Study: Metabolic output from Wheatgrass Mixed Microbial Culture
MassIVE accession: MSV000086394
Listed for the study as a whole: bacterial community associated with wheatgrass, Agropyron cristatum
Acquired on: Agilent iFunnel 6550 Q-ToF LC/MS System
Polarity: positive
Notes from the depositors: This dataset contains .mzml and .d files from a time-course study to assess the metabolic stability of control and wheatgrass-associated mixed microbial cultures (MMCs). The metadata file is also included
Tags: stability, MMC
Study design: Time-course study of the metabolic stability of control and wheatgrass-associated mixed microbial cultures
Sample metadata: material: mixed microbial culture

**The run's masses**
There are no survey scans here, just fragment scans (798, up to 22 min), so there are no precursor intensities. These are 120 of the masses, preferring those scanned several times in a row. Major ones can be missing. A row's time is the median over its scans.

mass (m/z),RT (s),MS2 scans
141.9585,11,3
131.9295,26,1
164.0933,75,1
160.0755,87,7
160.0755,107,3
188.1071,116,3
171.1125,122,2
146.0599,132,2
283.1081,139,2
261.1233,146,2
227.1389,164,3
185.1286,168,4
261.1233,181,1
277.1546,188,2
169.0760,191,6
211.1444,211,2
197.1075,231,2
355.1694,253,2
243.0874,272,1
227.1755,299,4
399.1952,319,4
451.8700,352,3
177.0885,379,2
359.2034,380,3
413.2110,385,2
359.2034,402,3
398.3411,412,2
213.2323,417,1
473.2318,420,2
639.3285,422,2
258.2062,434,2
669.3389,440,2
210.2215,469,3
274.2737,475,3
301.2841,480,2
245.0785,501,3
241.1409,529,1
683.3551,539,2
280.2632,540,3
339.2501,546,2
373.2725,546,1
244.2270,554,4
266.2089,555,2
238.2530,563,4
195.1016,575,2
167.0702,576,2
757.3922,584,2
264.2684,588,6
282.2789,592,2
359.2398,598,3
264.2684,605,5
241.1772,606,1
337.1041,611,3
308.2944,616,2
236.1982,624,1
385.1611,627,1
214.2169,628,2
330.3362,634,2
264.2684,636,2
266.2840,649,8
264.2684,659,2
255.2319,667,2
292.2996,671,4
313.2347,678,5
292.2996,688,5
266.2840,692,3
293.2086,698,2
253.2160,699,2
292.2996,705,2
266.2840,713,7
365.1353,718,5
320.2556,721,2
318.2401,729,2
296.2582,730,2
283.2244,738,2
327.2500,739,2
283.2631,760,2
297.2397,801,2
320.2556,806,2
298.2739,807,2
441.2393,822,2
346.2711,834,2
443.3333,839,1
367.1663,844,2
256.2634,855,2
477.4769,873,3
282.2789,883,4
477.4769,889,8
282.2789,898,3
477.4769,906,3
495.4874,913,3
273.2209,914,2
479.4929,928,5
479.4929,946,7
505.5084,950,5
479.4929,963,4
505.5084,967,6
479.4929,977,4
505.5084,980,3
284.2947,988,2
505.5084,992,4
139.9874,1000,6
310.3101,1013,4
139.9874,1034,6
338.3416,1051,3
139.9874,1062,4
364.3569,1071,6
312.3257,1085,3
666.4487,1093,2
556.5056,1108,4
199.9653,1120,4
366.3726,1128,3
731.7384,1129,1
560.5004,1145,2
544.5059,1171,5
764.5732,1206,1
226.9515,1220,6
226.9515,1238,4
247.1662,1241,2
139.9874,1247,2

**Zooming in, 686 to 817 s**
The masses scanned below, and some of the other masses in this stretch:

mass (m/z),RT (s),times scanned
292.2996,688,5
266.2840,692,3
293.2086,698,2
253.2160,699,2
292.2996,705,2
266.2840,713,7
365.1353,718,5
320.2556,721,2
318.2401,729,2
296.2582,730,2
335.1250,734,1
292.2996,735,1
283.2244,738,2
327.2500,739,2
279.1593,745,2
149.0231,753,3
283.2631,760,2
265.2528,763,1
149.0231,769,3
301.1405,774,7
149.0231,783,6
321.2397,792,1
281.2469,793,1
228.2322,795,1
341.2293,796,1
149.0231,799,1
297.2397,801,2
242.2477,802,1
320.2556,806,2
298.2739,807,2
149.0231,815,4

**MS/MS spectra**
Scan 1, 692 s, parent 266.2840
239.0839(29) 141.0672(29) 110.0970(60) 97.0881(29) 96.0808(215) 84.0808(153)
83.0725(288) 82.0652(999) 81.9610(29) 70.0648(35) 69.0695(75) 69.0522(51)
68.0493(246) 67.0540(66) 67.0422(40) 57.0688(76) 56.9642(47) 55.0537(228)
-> Tentatively 5-methyl-4-tridecyl-3,4-dihydro-2H-pyrrole, CCCCCCCCCCCCCC1CCN=C1C or a related isomer (C18H35N, [M+H]+).
Peak formulas, by exact mass:
  110.0970 C7H12N+
  96.0808 C6H10N+
  84.0808 C5H10N+
  82.0652 C5H8N+
  69.0695 C5H9+
  68.0493 C4H6N+
  67.0540 C5H7+
  57.0688 C4H9+
  55.0537 C4H7+

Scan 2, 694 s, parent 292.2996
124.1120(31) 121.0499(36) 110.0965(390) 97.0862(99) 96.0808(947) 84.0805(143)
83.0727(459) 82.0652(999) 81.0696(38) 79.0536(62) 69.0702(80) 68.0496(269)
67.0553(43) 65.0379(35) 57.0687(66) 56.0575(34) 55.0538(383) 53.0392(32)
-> C20H38N+; most likely C20H37N as [M+H]+. No structure assigned.
Peak formulas, by exact mass:
  110.0965 C7H12N+
  96.0808 C6H10N+
  84.0805 C5H10N+
  82.0652 C5H8N+
  79.0536 C6H7+
  69.0702 C5H9+
  68.0496 C4H6N+
  55.0538 C4H7+
Candidates for C20H37N [M+H]+, with the chance of each:
  CCCCCCC=CCCCCCCCC1CCN=C1C (in silico), p=0.10
  other, p=0.90

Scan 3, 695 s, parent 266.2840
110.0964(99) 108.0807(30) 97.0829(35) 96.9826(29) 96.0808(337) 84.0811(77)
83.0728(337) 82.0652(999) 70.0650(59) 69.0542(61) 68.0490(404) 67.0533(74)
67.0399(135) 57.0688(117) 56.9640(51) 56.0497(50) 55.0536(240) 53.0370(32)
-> Tentatively 5-methyl-4-tridecyl-3,4-dihydro-2H-pyrrole, CCCCCCCCCCCCCC1CCN=C1C or a related isomer (C18H35N, [M+H]+).
Peak formulas, by exact mass:
  110.0964 C7H12N+
  96.0808 C6H10N+
  84.0811 C5H10N+
  82.0652 C5H8N+
  70.0650 C4H8N+
  68.0490 C4H6N+
  67.0533 C5H7+
  56.0497 C3H6N+
  55.0536 C4H7+

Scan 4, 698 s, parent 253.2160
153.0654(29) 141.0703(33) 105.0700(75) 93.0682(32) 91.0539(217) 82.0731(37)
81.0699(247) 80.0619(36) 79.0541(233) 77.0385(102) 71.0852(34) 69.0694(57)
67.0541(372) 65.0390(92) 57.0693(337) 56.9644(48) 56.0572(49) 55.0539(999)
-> The ion is C16H29O2+.
Peak formulas, by exact mass:
  105.0700 C8H9+
  91.0539 C7H7+
  81.0699 C6H9+
  79.0541 C6H7+
  77.0385 C6H5+
  69.0694 C5H9+
  67.0541 C5H7+
  65.0390 C5H5+
  57.0693 C4H9+
  55.0539 C4H7+

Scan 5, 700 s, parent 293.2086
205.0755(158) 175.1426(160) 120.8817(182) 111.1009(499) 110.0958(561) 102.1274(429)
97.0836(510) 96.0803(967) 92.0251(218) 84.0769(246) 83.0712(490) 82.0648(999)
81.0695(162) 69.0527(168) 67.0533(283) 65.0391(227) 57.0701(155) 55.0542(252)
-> Small ions: 102.1274 C6H16N+, 82.0648 C5H8N+, 81.0695 C6H9+, 65.0391 C5H5+, 57.0701 C4H9+, 55.0542 C4H7+.

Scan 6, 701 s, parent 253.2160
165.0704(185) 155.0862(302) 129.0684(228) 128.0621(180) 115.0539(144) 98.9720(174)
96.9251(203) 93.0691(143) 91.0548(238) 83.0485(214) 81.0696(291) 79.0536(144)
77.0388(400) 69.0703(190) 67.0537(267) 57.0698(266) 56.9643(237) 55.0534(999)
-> The ion is C16H29O2+.
Peak formulas, by exact mass:
  93.0691 C7H9+
  91.0548 C7H7+
  83.0485 C5H7O+
  81.0696 C6H9+
  79.0536 C6H7+
  77.0388 C6H5+
  69.0703 C5H9+
  67.0537 C5H7+
  57.0698 C4H9+
  55.0534 C4H7+
Candidates for C16H28O2 [M+H]+, with the chance of each:
  9E,11-Tetradecadienyl acetate, CCC=CC=CCCCCCCCCOC(C)=O, p=0.21
  10Z,12E-Tetradecadienyl acetate, CC=CC=CCCCCCCCCCOC(C)=O, p=0.04
  other, p=0.75

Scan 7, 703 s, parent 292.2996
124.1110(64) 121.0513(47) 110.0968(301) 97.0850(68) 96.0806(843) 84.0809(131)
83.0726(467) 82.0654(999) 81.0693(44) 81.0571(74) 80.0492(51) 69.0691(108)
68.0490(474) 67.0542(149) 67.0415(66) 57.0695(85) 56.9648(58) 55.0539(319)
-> C20H38N+; most likely C20H37N as [M+H]+. No structure assigned.
Peak formulas, by exact mass:
  124.1110 C8H14N+
  110.0968 C7H12N+
  96.0806 C6H10N+
  84.0809 C5H10N+
  82.0654 C5H8N+
  81.0693 C6H9+
  80.0492 C5H6N+
  69.0691 C5H9+
  68.0490 C4H6N+
  67.0542 C5H7+
  57.0695 C4H9+
  55.0539 C4H7+
Candidates for C20H37N [M+H]+, with the chance of each:
  CCCCCCC=CCCCCCCCC1CCN=C1C (in silico), p=0.10
  other, p=0.90

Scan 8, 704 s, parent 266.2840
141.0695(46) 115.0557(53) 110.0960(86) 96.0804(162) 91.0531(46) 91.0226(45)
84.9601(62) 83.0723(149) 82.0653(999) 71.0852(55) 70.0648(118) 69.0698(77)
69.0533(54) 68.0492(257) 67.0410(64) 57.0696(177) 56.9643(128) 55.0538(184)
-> Tentatively 5-methyl-4-tridecyl-3,4-dihydro-2H-pyrrole, CCCCCCCCCCCCCC1CCN=C1C or a related isomer (C18H35N, [M+H]+).
Peak formulas, by exact mass:
  110.0960 C7H12N+
  96.0804 C6H10N+
  82.0653 C5H8N+
  71.0852 C5H11+
  70.0648 C4H8N+
  69.0698 C5H9+
  68.0492 C4H6N+
  57.0696 C4H9+
  55.0538 C4H7+

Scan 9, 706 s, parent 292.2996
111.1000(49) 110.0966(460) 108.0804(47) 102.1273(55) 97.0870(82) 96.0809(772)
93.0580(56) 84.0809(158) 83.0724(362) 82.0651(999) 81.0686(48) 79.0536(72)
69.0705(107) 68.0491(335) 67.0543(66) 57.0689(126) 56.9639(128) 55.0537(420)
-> C20H38N+; most likely C20H37N as [M+H]+. No structure assigned.
Peak formulas, by exact mass:
  110.0966 C7H12N+
  108.0804 C7H10N+
  102.1273 C6H16N+
  96.0809 C6H10N+
  84.0809 C5H10N+
  82.0651 C5H8N+
  79.0536 C6H7+
  69.0705 C5H9+
  68.0491 C4H6N+
  67.0543 C5H7+
  57.0689 C4H9+
  55.0537 C4H7+
Candidates for C20H37N [M+H]+, with the chance of each:
  CCCCCCC=CCCCCCCCC1CCN=C1C (in silico), p=0.10
  other, p=0.90

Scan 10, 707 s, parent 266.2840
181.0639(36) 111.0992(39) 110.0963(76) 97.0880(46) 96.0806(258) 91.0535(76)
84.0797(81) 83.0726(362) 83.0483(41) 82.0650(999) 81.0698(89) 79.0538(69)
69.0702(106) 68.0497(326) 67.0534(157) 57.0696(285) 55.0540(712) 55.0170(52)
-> Tentatively 5-methyl-4-tridecyl-3,4-dihydro-2H-pyrrole, CCCCCCCCCCCCCC1CCN=C1C or a related isomer (C18H35N, [M+H]+).
Peak formulas, by exact mass:
  110.0963 C7H12N+
  96.0806 C6H10N+
  84.0797 C5H10N+
  82.0650 C5H8N+
  81.0698 C6H9+
  79.0538 C6H7+
  69.0702 C5H9+
  68.0497 C4H6N+
  67.0534 C5H7+
  57.0696 C4H9+
  55.0540 C4H7+

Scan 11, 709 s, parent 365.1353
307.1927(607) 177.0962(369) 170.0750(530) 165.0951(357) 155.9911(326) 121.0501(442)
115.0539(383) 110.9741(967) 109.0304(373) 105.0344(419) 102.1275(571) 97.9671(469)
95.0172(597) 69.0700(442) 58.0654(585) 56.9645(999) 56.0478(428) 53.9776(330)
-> Small ions: 115.0539 C9H7+, 102.1275 C6H16N+, 69.0700 C5H9+, 58.0654 C3H8N+.

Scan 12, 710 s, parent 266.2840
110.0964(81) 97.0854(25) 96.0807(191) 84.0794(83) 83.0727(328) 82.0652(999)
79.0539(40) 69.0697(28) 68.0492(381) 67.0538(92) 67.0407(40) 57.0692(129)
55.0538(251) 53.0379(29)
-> Tentatively 5-methyl-4-tridecyl-3,4-dihydro-2H-pyrrole, CCCCCCCCCCCCCC1CCN=C1C or a related isomer (C18H35N, [M+H]+).
Peak formulas, by exact mass:
  110.0964 C7H12N+
  96.0807 C6H10N+
  82.0652 C5H8N+
  68.0492 C4H6N+
  67.0538 C5H7+
  57.0692 C4H9+
  55.0538 C4H7+

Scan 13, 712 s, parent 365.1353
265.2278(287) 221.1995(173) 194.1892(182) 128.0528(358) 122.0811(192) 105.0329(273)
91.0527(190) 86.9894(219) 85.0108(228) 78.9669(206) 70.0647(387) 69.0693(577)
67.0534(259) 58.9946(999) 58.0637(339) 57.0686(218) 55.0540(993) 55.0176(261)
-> Small ions: 122.0811 C4H12NO3+, 70.0647 C4H8N+, 69.0693 C5H9+, 67.0534 C5H7+, 55.0540 C4H7+, 55.0176 C3H3O+. Possible markers: 70.0647 (proline immonium). Formula candidates: C18H25N2O2S2+, score 0.43.

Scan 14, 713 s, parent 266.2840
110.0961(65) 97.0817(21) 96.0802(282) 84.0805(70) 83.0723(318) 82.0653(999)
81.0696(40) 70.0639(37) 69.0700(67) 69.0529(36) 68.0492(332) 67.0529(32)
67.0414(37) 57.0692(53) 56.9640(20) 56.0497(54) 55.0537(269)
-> Best ion formula, uncertain: C18H36N+.
Peak formulas, by exact mass:
  110.0961 C7H12N+
  96.0802 C6H10N+
  84.0805 C5H10N+
  82.0653 C5H8N+
  69.0700 C5H9+
  68.0492 C4H6N+
  57.0692 C4H9+
  56.0497 C3H6N+
  55.0537 C4H7+

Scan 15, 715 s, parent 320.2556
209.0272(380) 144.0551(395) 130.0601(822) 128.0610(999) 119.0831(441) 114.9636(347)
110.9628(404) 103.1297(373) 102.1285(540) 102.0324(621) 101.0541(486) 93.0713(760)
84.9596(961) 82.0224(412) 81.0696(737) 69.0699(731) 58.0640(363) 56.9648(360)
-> Small ions: 81.0696 C6H9+, 69.0699 C5H9+.

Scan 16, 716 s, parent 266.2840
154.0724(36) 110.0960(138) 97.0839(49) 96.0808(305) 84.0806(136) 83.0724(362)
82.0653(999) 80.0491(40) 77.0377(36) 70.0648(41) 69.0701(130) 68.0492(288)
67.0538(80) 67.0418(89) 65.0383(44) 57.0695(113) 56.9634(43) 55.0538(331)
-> Tentatively 5-methyl-4-tridecyl-3,4-dihydro-2H-pyrrole, CCCCCCCCCCCCCC1CCN=C1C or a related isomer (C18H35N, [M+H]+).
Peak formulas, by exact mass:
  110.0960 C7H12N+
  96.0808 C6H10N+
  84.0806 C5H10N+
  82.0653 C5H8N+
  70.0648 C4H8N+
  69.0701 C5H9+
  68.0492 C4H6N+
  67.0538 C5H7+
  65.0383 C5H5+
  57.0695 C4H9+
  55.0538 C4H7+

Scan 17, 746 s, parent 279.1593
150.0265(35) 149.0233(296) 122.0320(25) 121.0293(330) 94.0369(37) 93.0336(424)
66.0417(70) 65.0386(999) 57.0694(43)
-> C16H23O4+; most likely C16H22O4 as [M+H]+. No structure assigned.
Peak formulas, by exact mass:
  149.0233 C8H5O3+
  93.0336 C6H5O+
  65.0386 C5H5+
  57.0694 C4H9+

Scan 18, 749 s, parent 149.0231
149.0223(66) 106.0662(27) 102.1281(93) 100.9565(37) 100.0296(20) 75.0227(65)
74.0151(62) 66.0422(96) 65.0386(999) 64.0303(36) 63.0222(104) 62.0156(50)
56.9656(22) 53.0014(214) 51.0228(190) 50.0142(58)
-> The ion is C8H5O3+.
Peak formulas, by exact mass:
  149.0223 C8H5O3+ (precursor)
  65.0386 C5H5+
  63.0222 C5H3+
  53.0014 C3HO+
  51.0228 C4H3+

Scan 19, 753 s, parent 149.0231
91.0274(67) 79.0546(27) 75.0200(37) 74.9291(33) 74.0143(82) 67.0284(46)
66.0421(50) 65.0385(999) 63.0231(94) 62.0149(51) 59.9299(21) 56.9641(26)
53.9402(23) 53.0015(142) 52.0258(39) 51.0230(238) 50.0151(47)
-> The ion is C8H5O3+.
Peak formulas, by exact mass:
  65.0385 C5H5+
  63.0231 C5H3+
  53.0015 C3HO+
  51.0230 C4H3+

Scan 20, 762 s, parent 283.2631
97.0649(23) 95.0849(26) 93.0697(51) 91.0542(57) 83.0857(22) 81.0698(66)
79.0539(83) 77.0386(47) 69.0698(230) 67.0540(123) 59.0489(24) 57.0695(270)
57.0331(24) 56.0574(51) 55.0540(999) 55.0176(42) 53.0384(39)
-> The ion is C18H35O2+.
Peak formulas, by exact mass:
  93.0697 C7H9+
  91.0542 C7H7+
  81.0698 C6H9+
  79.0539 C6H7+
  77.0386 C6H5+
  69.0698 C5H9+
  67.0540 C5H7+
  57.0695 C4H9+
  55.0540 C4H7+
  55.0176 C3H3O+

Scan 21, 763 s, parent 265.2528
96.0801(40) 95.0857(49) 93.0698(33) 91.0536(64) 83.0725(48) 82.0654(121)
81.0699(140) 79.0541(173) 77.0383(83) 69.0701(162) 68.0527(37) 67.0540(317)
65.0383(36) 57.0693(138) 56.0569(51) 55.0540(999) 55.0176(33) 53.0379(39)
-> The ion is C18H33O+.
Peak formulas, by exact mass:
  95.0857 C7H11+
  91.0536 C7H7+
  81.0699 C6H9+
  79.0541 C6H7+
  77.0383 C6H5+
  69.0701 C5H9+
  67.0540 C5H7+
  57.0693 C4H9+
  55.0540 C4H7+

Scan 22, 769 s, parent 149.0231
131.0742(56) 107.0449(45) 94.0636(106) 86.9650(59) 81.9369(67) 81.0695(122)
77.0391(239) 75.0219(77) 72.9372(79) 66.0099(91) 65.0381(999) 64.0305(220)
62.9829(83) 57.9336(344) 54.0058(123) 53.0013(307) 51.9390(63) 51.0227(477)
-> The ion is C8H5O3+.
Peak formulas, by exact mass:
  77.0391 C6H5+
  65.0381 C5H5+
  64.0305 C5H4+•
  53.0013 C3HO+
  51.0227 C4H3+

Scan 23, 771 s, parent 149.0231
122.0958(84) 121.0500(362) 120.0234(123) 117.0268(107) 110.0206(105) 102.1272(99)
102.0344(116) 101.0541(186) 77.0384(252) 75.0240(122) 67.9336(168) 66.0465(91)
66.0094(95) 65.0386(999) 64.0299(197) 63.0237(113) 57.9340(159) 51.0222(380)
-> The ion is C8H5O3+.
Peak formulas, by exact mass:
  77.0384 C6H5+
  65.0386 C5H5+
  64.0299 C5H4+•
  63.0237 C5H3+
  51.0222 C4H3+

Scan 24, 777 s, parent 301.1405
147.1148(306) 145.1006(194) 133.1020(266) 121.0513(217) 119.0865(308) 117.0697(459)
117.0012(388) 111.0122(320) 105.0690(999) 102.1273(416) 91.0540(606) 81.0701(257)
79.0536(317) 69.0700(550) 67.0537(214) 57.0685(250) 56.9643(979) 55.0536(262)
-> The ion is C16H22NaO4+.
Peak formulas, by exact mass:
  145.1006 C11H13+
  117.0697 C9H9+
  105.0690 C8H9+
  91.0540 C7H7+
  81.0701 C6H9+
  79.0536 C6H7+
  69.0700 C5H9+
  67.0537 C5H7+
  55.0536 C4H7+

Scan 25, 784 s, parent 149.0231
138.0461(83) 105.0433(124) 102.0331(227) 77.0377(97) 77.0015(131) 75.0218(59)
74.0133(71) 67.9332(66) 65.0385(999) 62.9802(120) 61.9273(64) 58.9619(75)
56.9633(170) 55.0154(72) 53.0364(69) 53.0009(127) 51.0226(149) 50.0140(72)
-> The ion is C8H5O3+.
Peak formulas, by exact mass:
  77.0377 C6H5+
  65.0385 C5H5+
  51.0226 C4H3+

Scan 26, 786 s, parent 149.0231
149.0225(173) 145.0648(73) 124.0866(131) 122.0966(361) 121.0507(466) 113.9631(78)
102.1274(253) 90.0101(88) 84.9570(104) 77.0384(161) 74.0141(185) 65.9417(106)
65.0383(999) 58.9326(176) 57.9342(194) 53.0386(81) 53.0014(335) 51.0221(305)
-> The ion is C8H5O3+.
Peak formulas, by exact mass:
  149.0225 C8H5O3+ (precursor)
  77.0384 C6H5+
  65.0383 C5H5+
  53.0014 C3HO+
  51.0221 C4H3+

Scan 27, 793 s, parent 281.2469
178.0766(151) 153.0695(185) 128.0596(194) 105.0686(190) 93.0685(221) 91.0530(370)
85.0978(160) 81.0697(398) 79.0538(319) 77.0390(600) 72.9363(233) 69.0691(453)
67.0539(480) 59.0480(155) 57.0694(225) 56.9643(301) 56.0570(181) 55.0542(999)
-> The ion is C18H33O2+.
Peak formulas, by exact mass:
  81.0697 C6H9+
  79.0538 C6H7+
  77.0390 C6H5+
  69.0691 C5H9+
  67.0539 C5H7+
  57.0694 C4H9+
  55.0542 C4H7+

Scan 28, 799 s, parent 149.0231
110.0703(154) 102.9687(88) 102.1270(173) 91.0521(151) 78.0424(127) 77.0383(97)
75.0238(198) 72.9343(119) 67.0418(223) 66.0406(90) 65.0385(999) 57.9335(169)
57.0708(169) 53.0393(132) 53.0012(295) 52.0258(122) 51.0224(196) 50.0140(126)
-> The ion is C8H5O3+.
Peak formulas, by exact mass:
  77.0383 C6H5+
  65.0385 C5H5+
  53.0012 C3HO+
  51.0224 C4H3+

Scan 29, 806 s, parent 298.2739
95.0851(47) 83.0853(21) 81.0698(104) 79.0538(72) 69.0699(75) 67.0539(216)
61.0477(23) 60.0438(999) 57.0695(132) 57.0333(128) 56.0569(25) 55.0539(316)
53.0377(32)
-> The ion is C18H36NO2+.
Peak formulas, by exact mass:
  95.0851 C7H11+
  81.0698 C6H9+
  79.0538 C6H7+
  69.0699 C5H9+
  67.0539 C5H7+
  60.0438 C2H6NO+
  57.0695 C4H9+
  57.0333 C3H5O+
  55.0539 C4H7+

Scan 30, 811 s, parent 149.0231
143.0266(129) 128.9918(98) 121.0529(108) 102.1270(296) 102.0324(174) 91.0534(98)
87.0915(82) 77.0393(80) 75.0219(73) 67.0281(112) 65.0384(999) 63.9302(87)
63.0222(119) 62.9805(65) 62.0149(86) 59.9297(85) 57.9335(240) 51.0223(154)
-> The ion is C8H5O3+.
Peak formulas, by exact mass:
  77.0393 C6H5+
  65.0384 C5H5+
  63.0222 C5H3+
  51.0223 C4H3+

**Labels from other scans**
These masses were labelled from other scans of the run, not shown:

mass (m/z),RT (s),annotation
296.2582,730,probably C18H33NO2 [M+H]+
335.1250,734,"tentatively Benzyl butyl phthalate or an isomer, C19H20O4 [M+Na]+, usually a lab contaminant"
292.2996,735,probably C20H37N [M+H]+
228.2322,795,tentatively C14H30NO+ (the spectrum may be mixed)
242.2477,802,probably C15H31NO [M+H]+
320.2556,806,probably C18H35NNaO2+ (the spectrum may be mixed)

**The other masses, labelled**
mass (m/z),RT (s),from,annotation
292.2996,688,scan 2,probably C20H37N [M+H]+
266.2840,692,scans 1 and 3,"tentatively 5-methyl-4-tridecyl-3,4-dihydro-2H-pyrrole or an isomer, C18H35N [M+H]+"
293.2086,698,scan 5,unlabelled
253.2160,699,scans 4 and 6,C16H29O2+
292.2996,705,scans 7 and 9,probably C20H37N [M+H]+
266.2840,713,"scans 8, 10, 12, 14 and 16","tentatively 5-methyl-4-tridecyl-3,4-dihydro-2H-pyrrole or an isomer, C18H35N [M+H]+"
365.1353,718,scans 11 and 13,unlabelled
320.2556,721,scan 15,unlabelled
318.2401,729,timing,probably [M+Na]+ of the molecule that gives 296.2582 (C18H33NO2)
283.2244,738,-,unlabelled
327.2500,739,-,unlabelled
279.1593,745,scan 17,probably C16H22O4 [M+H]+
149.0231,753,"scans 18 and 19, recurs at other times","C8H5O3+ (perhaps background, or a peak's tail)"
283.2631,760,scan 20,C18H35O2+
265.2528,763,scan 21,C18H33O+
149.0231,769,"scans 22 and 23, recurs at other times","C8H5O3+ (perhaps background, or a peak's tail)"
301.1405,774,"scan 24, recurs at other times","C16H22NaO4+ (perhaps background, or a peak's tail)"
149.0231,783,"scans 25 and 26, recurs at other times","C8H5O3+ (perhaps background, or a peak's tail)"
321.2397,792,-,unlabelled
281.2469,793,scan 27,C18H33O2+
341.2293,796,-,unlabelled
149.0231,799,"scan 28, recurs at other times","C8H5O3+ (perhaps background, or a peak's tail)"
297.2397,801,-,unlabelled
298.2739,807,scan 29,C18H36NO2+
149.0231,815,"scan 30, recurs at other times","C8H5O3+ (perhaps background, or a peak's tail)"

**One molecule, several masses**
- At 730 s, 2 masses probably come from one molecule, C18H33NO2: 296.2582 [M+H]+ and 318.2401 [M+Na]+.